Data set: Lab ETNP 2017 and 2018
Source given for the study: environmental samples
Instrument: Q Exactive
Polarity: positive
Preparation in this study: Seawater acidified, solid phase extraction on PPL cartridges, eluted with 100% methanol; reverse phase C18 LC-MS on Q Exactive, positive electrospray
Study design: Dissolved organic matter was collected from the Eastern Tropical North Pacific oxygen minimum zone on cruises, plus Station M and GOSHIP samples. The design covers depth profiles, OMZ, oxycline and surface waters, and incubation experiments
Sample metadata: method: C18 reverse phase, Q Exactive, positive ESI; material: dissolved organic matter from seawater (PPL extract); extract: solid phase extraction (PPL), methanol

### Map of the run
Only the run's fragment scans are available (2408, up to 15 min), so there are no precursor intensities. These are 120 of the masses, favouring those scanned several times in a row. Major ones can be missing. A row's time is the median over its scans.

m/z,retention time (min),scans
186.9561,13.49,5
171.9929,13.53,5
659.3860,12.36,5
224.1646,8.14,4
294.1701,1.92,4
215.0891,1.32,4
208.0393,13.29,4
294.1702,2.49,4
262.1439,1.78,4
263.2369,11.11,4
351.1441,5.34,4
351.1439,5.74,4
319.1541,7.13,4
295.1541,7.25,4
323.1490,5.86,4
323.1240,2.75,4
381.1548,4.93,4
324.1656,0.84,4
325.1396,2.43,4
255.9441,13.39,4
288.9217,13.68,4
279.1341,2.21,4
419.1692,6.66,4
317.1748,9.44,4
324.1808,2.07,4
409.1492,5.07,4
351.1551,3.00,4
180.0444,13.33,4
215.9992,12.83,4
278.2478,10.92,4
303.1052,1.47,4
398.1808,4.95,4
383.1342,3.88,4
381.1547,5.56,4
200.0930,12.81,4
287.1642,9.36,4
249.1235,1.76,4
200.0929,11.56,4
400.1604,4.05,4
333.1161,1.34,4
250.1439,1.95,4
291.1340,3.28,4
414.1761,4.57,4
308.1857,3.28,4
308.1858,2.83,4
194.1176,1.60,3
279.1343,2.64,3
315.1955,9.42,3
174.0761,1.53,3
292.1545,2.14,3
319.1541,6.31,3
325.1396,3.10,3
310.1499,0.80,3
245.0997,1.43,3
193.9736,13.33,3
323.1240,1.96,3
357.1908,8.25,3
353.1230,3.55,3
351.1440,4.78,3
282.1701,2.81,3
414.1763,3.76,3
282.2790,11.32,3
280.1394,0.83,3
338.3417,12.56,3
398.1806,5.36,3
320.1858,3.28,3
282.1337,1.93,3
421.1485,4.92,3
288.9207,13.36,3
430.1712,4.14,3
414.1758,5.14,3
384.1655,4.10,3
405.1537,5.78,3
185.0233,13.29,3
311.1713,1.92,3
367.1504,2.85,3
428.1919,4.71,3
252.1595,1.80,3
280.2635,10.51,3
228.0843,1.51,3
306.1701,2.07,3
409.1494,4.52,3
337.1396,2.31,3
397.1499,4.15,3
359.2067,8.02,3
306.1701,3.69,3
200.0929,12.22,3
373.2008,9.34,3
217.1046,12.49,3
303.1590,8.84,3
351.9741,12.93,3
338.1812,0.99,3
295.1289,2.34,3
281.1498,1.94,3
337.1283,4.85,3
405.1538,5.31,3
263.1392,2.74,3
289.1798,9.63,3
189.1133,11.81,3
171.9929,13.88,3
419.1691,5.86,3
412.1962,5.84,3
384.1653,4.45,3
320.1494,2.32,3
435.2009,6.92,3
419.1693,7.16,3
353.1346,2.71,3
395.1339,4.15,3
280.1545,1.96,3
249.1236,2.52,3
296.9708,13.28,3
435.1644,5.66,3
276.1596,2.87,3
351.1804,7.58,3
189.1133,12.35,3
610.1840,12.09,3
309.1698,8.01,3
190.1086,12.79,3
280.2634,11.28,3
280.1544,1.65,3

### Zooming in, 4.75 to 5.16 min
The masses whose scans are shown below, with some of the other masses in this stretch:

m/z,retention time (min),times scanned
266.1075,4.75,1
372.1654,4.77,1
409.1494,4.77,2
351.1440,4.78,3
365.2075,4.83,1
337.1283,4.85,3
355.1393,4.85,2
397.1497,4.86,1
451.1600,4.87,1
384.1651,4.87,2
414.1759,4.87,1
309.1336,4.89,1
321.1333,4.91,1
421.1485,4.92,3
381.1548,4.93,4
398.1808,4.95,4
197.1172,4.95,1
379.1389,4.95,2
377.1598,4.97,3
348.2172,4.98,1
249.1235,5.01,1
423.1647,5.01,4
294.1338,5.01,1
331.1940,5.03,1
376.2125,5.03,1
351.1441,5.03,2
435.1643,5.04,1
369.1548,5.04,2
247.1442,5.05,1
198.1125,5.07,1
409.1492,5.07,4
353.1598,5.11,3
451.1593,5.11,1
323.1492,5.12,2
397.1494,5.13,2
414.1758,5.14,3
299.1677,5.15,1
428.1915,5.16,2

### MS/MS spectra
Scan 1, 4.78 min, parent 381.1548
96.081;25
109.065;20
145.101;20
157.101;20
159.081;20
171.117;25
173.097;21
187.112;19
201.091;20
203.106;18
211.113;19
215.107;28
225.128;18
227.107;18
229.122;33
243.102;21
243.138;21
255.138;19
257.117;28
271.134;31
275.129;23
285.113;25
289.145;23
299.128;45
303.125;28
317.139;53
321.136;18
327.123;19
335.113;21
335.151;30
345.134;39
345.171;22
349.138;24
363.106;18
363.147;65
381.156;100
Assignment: Ion C19H25O8+, likely [M+H]+ of C19H24O8; structure open. Confidence 0.96.
Peak assignments:
- 109.065 = C7H9O+
- 145.101 = C11H13+
- 157.101 = C12H13+
- 159.081 = C11H11O+
- 171.117 = C13H15+
- 173.097 = C12H13O+
- 187.112 = C13H15O+
- 201.091 = C13H13O2+
- 203.106 = C13H15O2+
- 211.113 = C15H15O+
- 215.107 = C14H15O2+
- 225.128 = C16H17O+
- 227.107 = C15H15O2+
- 229.122 = C15H17O2+
- 243.102 = C15H15O3+
- 243.138 = C16H19O2+
- 255.138 = C17H19O2+
- 257.117 = C16H17O3+
- 271.134 = C17H19O3+
- 275.129 = C16H19O4+
- 285.113 = C17H17O4+
- 289.145 = C17H21O4+ (loss of C2H4O4)
- 299.128 = C18H19O4+
- 317.139 = C18H21O5+ (loss of CH2O2 + H2O)
- 327.123 = C19H19O5+ (loss of 3 H2O)
- 335.113 = C17H19O7+ (loss of C2H6O)
- 345.134 = C19H21O6+ (loss of 2 H2O)
- 381.156 = C19H25O8+ precursor

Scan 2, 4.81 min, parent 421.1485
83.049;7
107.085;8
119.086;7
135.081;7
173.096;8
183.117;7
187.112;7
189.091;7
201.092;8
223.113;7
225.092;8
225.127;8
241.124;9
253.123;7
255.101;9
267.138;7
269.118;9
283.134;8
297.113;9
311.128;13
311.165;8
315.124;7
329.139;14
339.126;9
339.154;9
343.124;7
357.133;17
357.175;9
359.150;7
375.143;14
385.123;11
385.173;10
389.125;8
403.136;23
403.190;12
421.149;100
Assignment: Tentative composition C21H25O9+. Confidence 0.68.
Peak assignments:
- 83.049 = C5H7O+
- 107.085 = C8H11+
- 119.086 = C9H11+
- 135.081 = C9H11O+
- 173.096 = C12H13O+
- 183.117 = C14H15+
- 187.112 = C13H15O+
- 189.091 = C12H13O2+
- 201.092 = C13H13O2+
- 223.113 = C16H15O+
- 225.092 = C15H13O2+
- 225.127 = C16H17O+
- 253.123 = C17H17O2+
- 255.101 = C16H15O3+
- 267.138 = C18H19O2+
- 269.118 = C17H17O3+
- 283.134 = C18H19O3+
- 311.128 = C19H19O4+
- 315.124 = C18H19O5+
- 329.139 = C19H21O5+ (loss of C2H4O4)
- 357.133 = C20H21O6+ (loss of CH2O2 + H2O)
- 359.150 = C20H23O6+ (loss of CH2O3)
- 375.143 = C20H23O7+ (loss of CH2O2)
- 421.149 = C21H25O9+ precursor

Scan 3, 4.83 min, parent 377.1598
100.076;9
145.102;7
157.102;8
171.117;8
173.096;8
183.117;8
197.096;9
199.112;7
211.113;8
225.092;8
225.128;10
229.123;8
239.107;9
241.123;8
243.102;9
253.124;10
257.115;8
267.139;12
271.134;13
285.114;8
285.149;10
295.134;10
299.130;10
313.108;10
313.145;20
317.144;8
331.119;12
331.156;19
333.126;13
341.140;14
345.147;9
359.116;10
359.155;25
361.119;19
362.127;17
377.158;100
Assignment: Ion C20H25O7+, likely [M+H]+ of C20H24O7; structure open. Confidence 0.78.
Peak assignments:
- 145.102 = C11H13+
- 157.102 = C12H13+
- 171.117 = C13H15+
- 173.096 = C12H13O+
- 183.117 = C14H15+
- 197.096 = C14H13O+
- 199.112 = C14H15O+
- 211.113 = C15H15O+
- 225.128 = C16H17O+
- 229.123 = C15H17O2+
- 239.107 = C16H15O2+
- 241.123 = C16H17O2+
- 243.102 = C15H15O3+
- 267.139 = C18H19O2+
- 271.134 = C17H19O3+
- 285.149 = C18H21O3+ (loss of C2H4O4)
- 295.134 = C19H19O3+
- 313.108 = C18H17O5+
- 313.145 = C19H21O4+ (loss of CH2O2 + H2O)
- 331.119 = C18H19O6+ (loss of C2H6O)
- 341.140 = C20H21O5+ (loss of 2 H2O)
- 377.158 = C20H25O7+ precursor

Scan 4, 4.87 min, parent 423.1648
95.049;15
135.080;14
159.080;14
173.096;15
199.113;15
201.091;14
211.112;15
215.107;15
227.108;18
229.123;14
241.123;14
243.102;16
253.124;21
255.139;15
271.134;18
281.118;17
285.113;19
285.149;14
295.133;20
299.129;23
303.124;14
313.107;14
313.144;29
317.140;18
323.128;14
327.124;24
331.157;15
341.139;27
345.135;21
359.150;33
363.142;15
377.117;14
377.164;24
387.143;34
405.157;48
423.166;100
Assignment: Ion C21H27O9+, likely [M+H]+ of C21H26O9; structure open. Confidence 0.94. Likely class: Prenol lipids.
Peak assignments:
- 95.049 = C6H7O+
- 135.080 = C9H11O+
- 159.080 = C11H11O+
- 173.096 = C12H13O+
- 199.113 = C14H15O+
- 201.091 = C13H13O2+
- 211.112 = C15H15O+
- 215.107 = C14H15O2+
- 227.108 = C15H15O2+
- 229.123 = C15H17O2+
- 241.123 = C16H17O2+
- 243.102 = C15H15O3+
- 271.134 = C17H19O3+
- 281.118 = C18H17O3+
- 285.113 = C17H17O4+
- 285.149 = C18H21O3+
- 295.133 = C19H19O3+
- 299.129 = C18H19O4+
- 303.124 = C17H19O5+
- 313.107 = C18H17O5+
- 313.144 = C19H21O4+
- 323.128 = C20H19O4+
- 327.124 = C19H19O5+
- 341.139 = C20H21O5+
- 359.150 = C20H23O6+ (loss of CH2O2 + H2O)
- 423.166 = C21H27O9+ precursor

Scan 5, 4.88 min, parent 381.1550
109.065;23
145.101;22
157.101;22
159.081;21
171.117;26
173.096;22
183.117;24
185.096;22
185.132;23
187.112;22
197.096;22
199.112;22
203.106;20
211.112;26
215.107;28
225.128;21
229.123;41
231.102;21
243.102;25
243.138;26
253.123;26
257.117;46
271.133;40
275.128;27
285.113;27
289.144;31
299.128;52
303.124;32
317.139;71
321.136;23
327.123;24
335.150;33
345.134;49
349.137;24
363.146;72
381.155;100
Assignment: Ion C19H25O8+, likely [M+H]+ of C19H24O8; structure open. Confidence 0.95.
Peak assignments:
- 109.065 = C7H9O+
- 145.101 = C11H13+
- 157.101 = C12H13+
- 159.081 = C11H11O+
- 171.117 = C13H15+
- 173.096 = C12H13O+
- 183.117 = C14H15+
- 185.096 = C13H13O+
- 185.132 = C14H17+
- 187.112 = C13H15O+
- 197.096 = C14H13O+
- 199.112 = C14H15O+
- 203.106 = C13H15O2+
- 211.112 = C15H15O+
- 215.107 = C14H15O2+
- 225.128 = C16H17O+
- 229.123 = C15H17O2+
- 231.102 = C14H15O3+
- 243.102 = C15H15O3+
- 243.138 = C16H19O2+
- 253.123 = C17H17O2+
- 257.117 = C16H17O3+
- 271.133 = C17H19O3+
- 275.128 = C16H19O4+
- 285.113 = C17H17O4+
- 289.144 = C17H21O4+ (loss of C2H4O4)
- 299.128 = C18H19O4+
- 317.139 = C18H21O5+ (loss of CH2O2 + H2O)
- 327.123 = C19H19O5+ (loss of 3 H2O)
- 335.150 = C18H23O6+ (loss of CH2O2)
- 345.134 = C19H21O6+ (loss of 2 H2O)
- 381.155 = C19H25O8+ precursor

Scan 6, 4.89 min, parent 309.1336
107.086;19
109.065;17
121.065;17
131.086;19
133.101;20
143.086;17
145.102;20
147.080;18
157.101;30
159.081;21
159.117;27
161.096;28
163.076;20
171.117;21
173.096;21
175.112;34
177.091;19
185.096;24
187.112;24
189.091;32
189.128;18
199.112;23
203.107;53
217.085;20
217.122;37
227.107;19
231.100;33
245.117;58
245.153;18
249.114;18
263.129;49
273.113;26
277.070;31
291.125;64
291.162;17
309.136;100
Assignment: Neutral losses: 2 H2O to 273.113, CH2O2 to 263.129, CH2O2 + H2O to 245.117, C6H8O6 to 133.101. Small ions: 171.117 C13H15+, 159.117 C12H15+, 157.101 C12H13+, 145.102 C11H13+, 143.086 C11H11+, 133.101 C10H13+, 131.086 C10H11+, 121.065 C8H9O+, 109.065 C7H9O+, 107.086 C8H11+. No formula scored well. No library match.

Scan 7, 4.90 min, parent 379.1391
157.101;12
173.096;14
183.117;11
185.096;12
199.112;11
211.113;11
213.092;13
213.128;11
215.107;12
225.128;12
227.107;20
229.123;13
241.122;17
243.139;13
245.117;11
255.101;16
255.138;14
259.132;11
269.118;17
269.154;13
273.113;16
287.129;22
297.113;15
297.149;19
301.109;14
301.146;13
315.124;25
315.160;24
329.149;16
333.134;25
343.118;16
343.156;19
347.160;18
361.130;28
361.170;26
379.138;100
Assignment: Composition C19H23O8+; not identified further. Confidence 0.99.
Peak assignments:
- 157.101 = C12H13+
- 173.096 = C12H13O+
- 183.117 = C14H15+
- 185.096 = C13H13O+
- 199.112 = C14H15O+
- 213.092 = C14H13O2+
- 213.128 = C15H17O+
- 215.107 = C14H15O2+
- 225.128 = C16H17O+
- 227.107 = C15H15O2+
- 229.123 = C15H17O2+
- 241.122 = C16H17O2+
- 243.139 = C16H19O2+
- 245.117 = C15H17O3+
- 255.101 = C16H15O3+
- 255.138 = C17H19O2+
- 259.132 = C16H19O3+
- 269.118 = C17H17O3+
- 297.113 = C18H17O4+
- 315.124 = C18H19O5+ (loss of CH2O2 + H2O)
- 333.134 = C18H21O6+ (loss of CH2O2)
- 343.118 = C19H19O6+ (loss of 2 H2O)
- 379.138 = C19H23O8+ precursor

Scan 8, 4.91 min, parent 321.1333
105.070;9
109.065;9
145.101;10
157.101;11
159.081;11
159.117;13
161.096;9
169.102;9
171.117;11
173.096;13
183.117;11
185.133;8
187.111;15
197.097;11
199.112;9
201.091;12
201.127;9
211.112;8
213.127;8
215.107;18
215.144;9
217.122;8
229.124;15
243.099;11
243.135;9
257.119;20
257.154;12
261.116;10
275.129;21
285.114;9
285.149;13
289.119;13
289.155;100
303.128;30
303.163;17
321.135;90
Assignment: Tentative composition C17H21O6+. May be an in-source fragment.

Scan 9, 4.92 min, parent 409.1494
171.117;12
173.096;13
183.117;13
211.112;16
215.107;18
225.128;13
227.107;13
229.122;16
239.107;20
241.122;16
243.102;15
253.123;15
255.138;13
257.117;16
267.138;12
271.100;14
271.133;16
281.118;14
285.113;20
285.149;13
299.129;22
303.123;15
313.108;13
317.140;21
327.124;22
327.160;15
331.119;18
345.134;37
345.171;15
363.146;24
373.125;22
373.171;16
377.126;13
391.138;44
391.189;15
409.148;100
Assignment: Ion C20H25O9+, likely [M+H]+ of C20H24O9; structure open. Confidence 0.94.
Peak assignments:
- 171.117 = C13H15+
- 173.096 = C12H13O+
- 183.117 = C14H15+
- 211.112 = C15H15O+
- 215.107 = C14H15O2+
- 225.128 = C16H17O+
- 227.107 = C15H15O2+
- 229.122 = C15H17O2+
- 239.107 = C16H15O2+
- 241.122 = C16H17O2+
- 243.102 = C15H15O3+
- 253.123 = C17H17O2+
- 255.138 = C17H19O2+
- 257.117 = C16H17O3+
- 267.138 = C18H19O2+
- 271.133 = C17H19O3+
- 281.118 = C18H17O3+
- 285.113 = C17H17O4+
- 285.149 = C18H21O3+
- 299.129 = C18H19O4+
- 303.123 = C17H19O5+
- 313.108 = C18H17O5+
- 317.140 = C18H21O5+ (loss of C2H4O4)
- 327.124 = C19H19O5+
- 345.134 = C19H21O6+ (loss of CH2O2 + H2O)
- 409.148 = C20H25O9+ precursor

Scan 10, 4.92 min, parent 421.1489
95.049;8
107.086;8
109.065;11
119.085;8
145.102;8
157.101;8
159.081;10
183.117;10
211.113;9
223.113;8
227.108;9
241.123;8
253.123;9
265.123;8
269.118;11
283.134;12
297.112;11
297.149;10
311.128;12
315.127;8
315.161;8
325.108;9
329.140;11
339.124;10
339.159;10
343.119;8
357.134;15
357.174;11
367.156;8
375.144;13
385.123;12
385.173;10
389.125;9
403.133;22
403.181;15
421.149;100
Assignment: Tentative composition C21H25O9+. This scan alone may not settle the call. Confidence 0.78.
Peak assignments:
- 95.049 = C6H7O+
- 107.086 = C8H11+
- 109.065 = C7H9O+
- 119.085 = C9H11+
- 145.102 = C11H13+
- 157.101 = C12H13+
- 159.081 = C11H11O+
- 183.117 = C14H15+
- 211.113 = C15H15O+
- 223.113 = C16H15O+
- 241.123 = C16H17O2+
- 253.123 = C17H17O2+
- 265.123 = C18H17O2+
- 269.118 = C17H17O3+
- 283.134 = C18H19O3+
- 297.112 = C18H17O4+
- 297.149 = C19H21O3+
- 311.128 = C19H19O4+
- 325.108 = C19H17O5+
- 329.140 = C19H21O5+ (loss of C2H4O4)
- 343.119 = C19H19O6+ (loss of C2H6O3)
- 357.134 = C20H21O6+ (loss of CH2O2 + H2O)
- 375.144 = C20H23O7+ (loss of CH2O2)
- 389.125 = C20H21O8+ (loss of CH4O)
- 421.149 = C21H25O9+ precursor

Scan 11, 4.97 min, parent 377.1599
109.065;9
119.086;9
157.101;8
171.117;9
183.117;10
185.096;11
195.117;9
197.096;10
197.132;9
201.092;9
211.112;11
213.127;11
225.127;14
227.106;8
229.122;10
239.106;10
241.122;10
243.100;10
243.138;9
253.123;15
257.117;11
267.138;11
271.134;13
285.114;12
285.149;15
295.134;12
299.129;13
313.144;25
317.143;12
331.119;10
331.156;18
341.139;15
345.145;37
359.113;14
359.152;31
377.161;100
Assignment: Ion C20H25O7+, likely [M+H]+ of C20H24O7; structure open. Confidence 0.84.
Peak assignments:
- 109.065 = C7H9O+
- 119.086 = C9H11+
- 157.101 = C12H13+
- 171.117 = C13H15+
- 183.117 = C14H15+
- 185.096 = C13H13O+
- 195.117 = C15H15+
- 197.096 = C14H13O+
- 197.132 = C15H17+
- 201.092 = C13H13O2+
- 211.112 = C15H15O+
- 213.127 = C15H17O+
- 225.127 = C16H17O+
- 227.106 = C15H15O2+
- 229.122 = C15H17O2+
- 239.106 = C16H15O2+
- 241.122 = C16H17O2+
- 243.138 = C16H19O2+
- 253.123 = C17H17O2+
- 257.117 = C16H17O3+
- 267.138 = C18H19O2+
- 271.134 = C17H19O3+
- 285.149 = C18H21O3+ (loss of C2H4O4)
- 295.134 = C19H19O3+
- 313.144 = C19H21O4+ (loss of CH2O2 + H2O)
- 331.119 = C18H19O6+ (loss of C2H6O)
- 341.139 = C20H21O5+ (loss of 2 H2O)
- 377.161 = C20H25O7+ precursor
Possible structures for C20H24O7 [M+H]+ (probability):
- Ailanthone, C=C1C(O)C2(O)OCC34C(CC5C(C)=CC(=O)C(O)C5(C)C23)OC(=O)CC14: 0.16
- Shinjudilactone, CC1=CC(=O)C(O)C2(C)C1CC1OC(=O)CC3C(C)C4(O)C(=O)OCC13C42: 0.04
- CC1C(=O)OC2CC34C5CC(C(C)(C)C)C36CC(=O)OC6OC4(C(=O)O5)C21: 0.04
- something else: 0.76

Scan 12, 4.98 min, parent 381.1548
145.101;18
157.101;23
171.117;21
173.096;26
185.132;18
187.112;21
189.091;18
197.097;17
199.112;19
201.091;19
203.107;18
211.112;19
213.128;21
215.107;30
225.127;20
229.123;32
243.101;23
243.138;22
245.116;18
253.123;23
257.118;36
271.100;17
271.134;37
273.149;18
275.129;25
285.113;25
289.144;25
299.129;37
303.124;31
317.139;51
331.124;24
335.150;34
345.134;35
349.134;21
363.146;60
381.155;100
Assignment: Ion C19H25O8+, likely [M+H]+ of C19H24O8; structure open. Confidence 0.93.
Peak assignments:
- 145.101 = C11H13+
- 157.101 = C12H13+
- 171.117 = C13H15+
- 173.096 = C12H13O+
- 185.132 = C14H17+
- 187.112 = C13H15O+
- 189.091 = C12H13O2+
- 197.097 = C14H13O+
- 199.112 = C14H15O+
- 201.091 = C13H13O2+
- 203.107 = C13H15O2+
- 211.112 = C15H15O+
- 213.128 = C15H17O+
- 215.107 = C14H15O2+
- 225.127 = C16H17O+
- 229.123 = C15H17O2+
- 243.101 = C15H15O3+
- 243.138 = C16H19O2+
- 253.123 = C17H17O2+
- 257.118 = C16H17O3+
- 271.134 = C17H19O3+
- 273.149 = C17H21O3+
- 275.129 = C16H19O4+
- 285.113 = C17H17O4+
- 289.144 = C17H21O4+ (loss of C2H4O4)
- 299.129 = C18H19O4+
- 317.139 = C18H21O5+ (loss of CH2O2 + H2O)
- 335.150 = C18H23O6+ (loss of CH2O2)
- 345.134 = C19H21O6+ (loss of 2 H2O)
- 381.155 = C19H25O8+ precursor

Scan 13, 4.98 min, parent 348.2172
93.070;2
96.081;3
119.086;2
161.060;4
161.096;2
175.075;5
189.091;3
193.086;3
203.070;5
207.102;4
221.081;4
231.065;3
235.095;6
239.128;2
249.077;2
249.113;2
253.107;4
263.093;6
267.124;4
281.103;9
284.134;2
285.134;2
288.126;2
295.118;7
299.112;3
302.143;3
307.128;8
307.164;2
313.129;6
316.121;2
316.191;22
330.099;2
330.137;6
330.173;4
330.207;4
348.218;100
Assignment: Tentative composition C20H30NO4+.

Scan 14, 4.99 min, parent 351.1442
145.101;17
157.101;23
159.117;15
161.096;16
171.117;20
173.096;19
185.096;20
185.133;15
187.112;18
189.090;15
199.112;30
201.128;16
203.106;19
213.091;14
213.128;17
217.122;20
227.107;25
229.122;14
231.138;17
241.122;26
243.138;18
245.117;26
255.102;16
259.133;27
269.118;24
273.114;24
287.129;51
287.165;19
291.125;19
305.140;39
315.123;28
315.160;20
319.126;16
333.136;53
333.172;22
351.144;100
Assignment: Tentative composition C18H23O7+. Confidence 0.81.
Peak assignments:
- 145.101 = C11H13+
- 157.101 = C12H13+
- 159.117 = C12H15+
- 161.096 = C11H13O+
- 171.117 = C13H15+
- 173.096 = C12H13O+
- 185.096 = C13H13O+
- 185.133 = C14H17+
- 187.112 = C13H15O+
- 189.090 = C12H13O2+
- 199.112 = C14H15O+
- 201.128 = C14H17O+
- 203.106 = C13H15O2+
- 213.091 = C14H13O2+
- 213.128 = C15H17O+
- 217.122 = C14H17O2+
- 227.107 = C15H15O2+
- 229.122 = C15H17O2+
- 231.138 = C15H19O2+
- 241.122 = C16H17O2+
- 243.138 = C16H19O2+
- 245.117 = C15H17O3+
- 255.102 = C16H15O3+
- 259.133 = C16H19O3+ (loss of C2H4O4)
- 269.118 = C17H17O3+
- 287.129 = C17H19O4+ (loss of CH2O2 + H2O)
- 315.123 = C18H19O5+ (loss of 2 H2O)
- 351.144 = C18H23O7+ precursor
Possible structures for C18H22O7 [M+H]+ (probability):
- CCc1oc(=O)cc2c1CC1OC(=O)C3(C)C(O)C(O)C(O)C2(C)C13: 0.18
- something else: 0.82

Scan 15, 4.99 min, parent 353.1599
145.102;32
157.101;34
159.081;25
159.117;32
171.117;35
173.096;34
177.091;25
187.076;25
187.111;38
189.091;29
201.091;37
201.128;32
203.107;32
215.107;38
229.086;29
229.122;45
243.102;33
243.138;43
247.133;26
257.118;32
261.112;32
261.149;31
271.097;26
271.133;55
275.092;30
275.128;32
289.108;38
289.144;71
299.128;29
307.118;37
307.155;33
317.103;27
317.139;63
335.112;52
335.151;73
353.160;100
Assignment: Ion C18H25O7+, likely [M+H]+ of C18H24O7; structure open. Confidence 0.83.
Peak assignments:
- 145.102 = C11H13+
- 157.101 = C12H13+
- 159.081 = C11H11O+
- 159.117 = C12H15+
- 171.117 = C13H15+
- 173.096 = C12H13O+
- 177.091 = C11H13O2+
- 187.076 = C12H11O2+
- 187.111 = C13H15O+
- 189.091 = C12H13O2+
- 201.091 = C13H13O2+
- 201.128 = C14H17O+
- 203.107 = C13H15O2+
- 215.107 = C14H15O2+
- 229.122 = C15H17O2+
- 243.102 = C15H15O3+
- 243.138 = C16H19O2+
- 247.133 = C15H19O3+
- 257.118 = C16H17O3+
- 261.112 = C15H17O4+ (loss of C3H8O3)
- 261.149 = C16H21O3+ (loss of C2H4O4)
- 271.097 = C16H15O4+
- 271.133 = C17H19O3+
- 275.092 = C15H15O5+
- 275.128 = C16H19O4+ (loss of C2H6O3)
- 289.108 = C16H17O5+
- 289.144 = C17H21O4+ (loss of CH2O2 + H2O)
- 299.128 = C18H19O4+ (loss of 3 H2O)
- 307.118 = C16H19O6+ (loss of C2H6O)
- 307.155 = C17H23O5+ (loss of CH2O2)
- 317.139 = C18H21O5+ (loss of 2 H2O)
- 353.160 = C18H25O7+ precursor
Possible structures for C18H24O7 [M+H]+ (probability):
- CC1C(=O)OC2CC34C5CC(C(C)(C)C)C3C(O)OC4(C(=O)O5)C21O: 0.09
- CC(O)C1OC(=O)CC2C1CC1OC(=O)C3(C)C(O)C4OC4C2(C)C13 (in silico): 0.04
- something else: 0.87

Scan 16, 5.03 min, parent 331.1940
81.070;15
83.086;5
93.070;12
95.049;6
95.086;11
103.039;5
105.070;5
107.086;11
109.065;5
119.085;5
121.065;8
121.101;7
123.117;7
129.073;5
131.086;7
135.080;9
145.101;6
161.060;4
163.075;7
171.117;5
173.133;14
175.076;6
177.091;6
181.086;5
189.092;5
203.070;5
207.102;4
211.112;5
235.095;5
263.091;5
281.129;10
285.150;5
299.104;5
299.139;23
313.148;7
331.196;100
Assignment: Small ions: 173.133 C13H17+, 171.117 C13H15+, 145.101 C11H13+, 131.086 C10H11+, 123.117 C9H15+, 121.101 C9H13+, 121.065 C8H9O+, 119.085 C9H11+, 109.065 C7H9O+, 107.086 C8H11+, 105.070 C8H9+, 103.039 C4H7O3+, 95.086 C7H11+, 95.049 C6H7O+, 93.070 C7H9+, 83.086 C6H11+, 81.070 C6H9+. No formula scored well. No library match.

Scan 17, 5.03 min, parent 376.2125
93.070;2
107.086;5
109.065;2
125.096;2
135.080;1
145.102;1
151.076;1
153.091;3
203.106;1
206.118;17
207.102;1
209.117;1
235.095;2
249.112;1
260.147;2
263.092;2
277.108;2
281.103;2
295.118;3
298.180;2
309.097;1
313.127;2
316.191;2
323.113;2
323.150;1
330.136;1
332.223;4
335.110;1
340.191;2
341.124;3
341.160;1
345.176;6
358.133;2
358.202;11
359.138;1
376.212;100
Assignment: Ion C21H30NO5+, likely [M+H]+ of C21H29NO5; structure open. Confidence 0.74.
Peak assignments:
- 93.070 = C7H9+
- 107.086 = C8H11+
- 109.065 = C7H9O+
- 125.096 = C8H13O+
- 135.080 = C9H11O+
- 145.102 = C11H13+
- 151.076 = C9H11O2+
- 153.091 = C9H13O2+
- 203.106 = C13H15O2+
- 206.118 = C12H16NO2+
- 207.102 = C12H15O3+
- 209.117 = C12H17O3+
- 249.112 = C14H17O4+
- 263.092 = C14H15O5+
- 298.180 = C19H24NO2+ (loss of C2H6O3)
- 316.191 = C19H26NO3+ (loss of C2H4O2)
- 332.223 = C20H30NO3+ (loss of CO2)
- 340.191 = C21H26NO3+ (loss of 2 H2O)
- 358.202 = C21H28NO4+ (loss of H2O)
- 376.212 = C21H30NO5+ precursor

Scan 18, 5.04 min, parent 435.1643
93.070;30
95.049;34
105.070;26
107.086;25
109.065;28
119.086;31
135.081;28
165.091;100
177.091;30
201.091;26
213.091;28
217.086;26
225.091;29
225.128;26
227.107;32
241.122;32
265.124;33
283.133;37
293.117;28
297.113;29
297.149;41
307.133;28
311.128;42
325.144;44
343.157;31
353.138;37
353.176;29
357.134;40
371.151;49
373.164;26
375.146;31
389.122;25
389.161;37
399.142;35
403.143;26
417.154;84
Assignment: Neutral losses: H2O to 417.154, 2 H2O to 399.142, C2H6O to 389.122. Small ions: 135.081 C9H11O+, 119.086 C9H11+, 109.065 C7H9O+, 107.086 C8H11+, 105.070 C8H9+, 95.049 C6H7O+, 93.070 C7H9+. No formula scored well. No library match.

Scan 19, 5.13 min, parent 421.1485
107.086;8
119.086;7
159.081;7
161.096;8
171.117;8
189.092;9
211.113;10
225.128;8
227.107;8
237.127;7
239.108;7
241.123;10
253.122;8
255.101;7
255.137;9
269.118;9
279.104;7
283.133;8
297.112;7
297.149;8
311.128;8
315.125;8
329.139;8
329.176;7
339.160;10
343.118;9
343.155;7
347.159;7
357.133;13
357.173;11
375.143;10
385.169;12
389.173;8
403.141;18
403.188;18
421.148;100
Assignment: Tentative composition C19H26NaO9+. Another ion of the same compound would help confirm this. Confidence 0.73.
Peak assignments:
- 107.086 = C8H11+
- 119.086 = C9H11+
- 159.081 = C11H11O+
- 161.096 = C11H13O+
- 171.117 = C13H15+
- 189.092 = C12H13O2+
- 211.113 = C15H15O+
- 225.128 = C16H17O+
- 227.107 = C15H15O2+
- 237.127 = C17H17O+
- 239.108 = C16H15O2+
- 241.123 = C16H17O2+
- 253.122 = C17H17O2+
- 255.101 = C16H15O3+
- 255.137 = C17H19O2+
- 269.118 = C17H17O3+
- 283.133 = C18H19O3+
- 297.112 = C18H17O4+
- 329.139 = C19H21O5+
- 343.118 = C19H19O6+
- 375.143 = C18H24NaO7+ (loss of CH2O2)
- 421.148 = C19H26NaO9+ precursor

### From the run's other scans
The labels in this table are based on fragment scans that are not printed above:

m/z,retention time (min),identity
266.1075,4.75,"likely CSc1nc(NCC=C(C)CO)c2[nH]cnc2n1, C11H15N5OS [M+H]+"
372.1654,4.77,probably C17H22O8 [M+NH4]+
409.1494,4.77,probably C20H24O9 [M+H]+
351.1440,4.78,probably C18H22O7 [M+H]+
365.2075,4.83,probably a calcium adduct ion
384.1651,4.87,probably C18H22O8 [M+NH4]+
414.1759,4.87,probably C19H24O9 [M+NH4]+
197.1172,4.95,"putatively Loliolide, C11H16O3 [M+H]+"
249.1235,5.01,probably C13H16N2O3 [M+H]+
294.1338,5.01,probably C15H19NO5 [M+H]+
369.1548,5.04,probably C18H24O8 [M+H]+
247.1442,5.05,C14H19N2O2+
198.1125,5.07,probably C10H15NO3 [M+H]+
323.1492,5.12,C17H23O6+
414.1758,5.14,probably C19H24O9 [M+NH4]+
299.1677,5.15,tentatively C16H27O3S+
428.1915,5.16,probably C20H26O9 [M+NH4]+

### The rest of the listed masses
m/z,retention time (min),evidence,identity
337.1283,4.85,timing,probably [M+H-H2O]+ of the molecule that gives 372.1654 (C17H22O8)
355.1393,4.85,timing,probably [M+H]+ of the molecule that gives 372.1654 (C17H22O8)
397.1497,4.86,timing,probably [M+H]+ of the molecule that gives 414.1759 (C19H24O9)
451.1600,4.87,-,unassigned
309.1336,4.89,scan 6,unassigned
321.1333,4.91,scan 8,tentatively C17H21O6+
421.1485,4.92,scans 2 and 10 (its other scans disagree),tentatively C21H25O9+
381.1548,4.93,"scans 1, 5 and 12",probably C19H24O8 [M+H]+
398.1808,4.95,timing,probably [M+NH4]+ of the molecule that gives 381.1548 (C19H24O8)
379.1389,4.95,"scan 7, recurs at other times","C19H23O8+ (perhaps background, or a peak's tail)"
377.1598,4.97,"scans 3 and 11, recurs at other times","probably C20H24O7 [M+H]+ (perhaps background, or a peak's tail)"
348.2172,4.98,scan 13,tentatively C20H30NO4+
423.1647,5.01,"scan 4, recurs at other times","probably C21H26O9 [M+H]+ (perhaps background, or a peak's tail)"
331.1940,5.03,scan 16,unassigned
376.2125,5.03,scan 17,probably C21H29NO5 [M+H]+
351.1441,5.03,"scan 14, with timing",probably [M+H-H2O]+ of the molecule that gives 369.1548 (C18H24O8)
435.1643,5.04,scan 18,unassigned
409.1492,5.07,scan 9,probably C20H24O9 [M+H]+
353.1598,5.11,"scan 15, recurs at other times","probably C18H24O7 [M+H]+ (perhaps background, or a peak's tail)"
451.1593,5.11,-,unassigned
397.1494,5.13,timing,probably [M+H]+ of the molecule that gives 414.1758 (C19H24O9)

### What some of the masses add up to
- At 4.77 min, 3 masses probably come from one molecule, C17H22O8: 372.1654 [M+NH4]+, 355.1393 [M+H]+ and 337.1283 [M+H-H2O]+.
- At 4.87 min, 2 masses probably come from one molecule, C19H24O9: 414.1759 [M+NH4]+ and 397.1497 [M+H]+.
- At 4.93 min, 2 masses probably come from one molecule, C19H24O8: 381.1548 [M+H]+ and 398.1808 [M+NH4]+.
- At 5.04 min, 2 masses probably come from one molecule, C18H24O8: 369.1548 [M+H]+ and 351.1441 [M+H-H2O]+.
- At 5.14 min, 2 masses probably come from one molecule, C19H24O9: 414.1758 [M+NH4]+ and 397.1494 [M+H]+.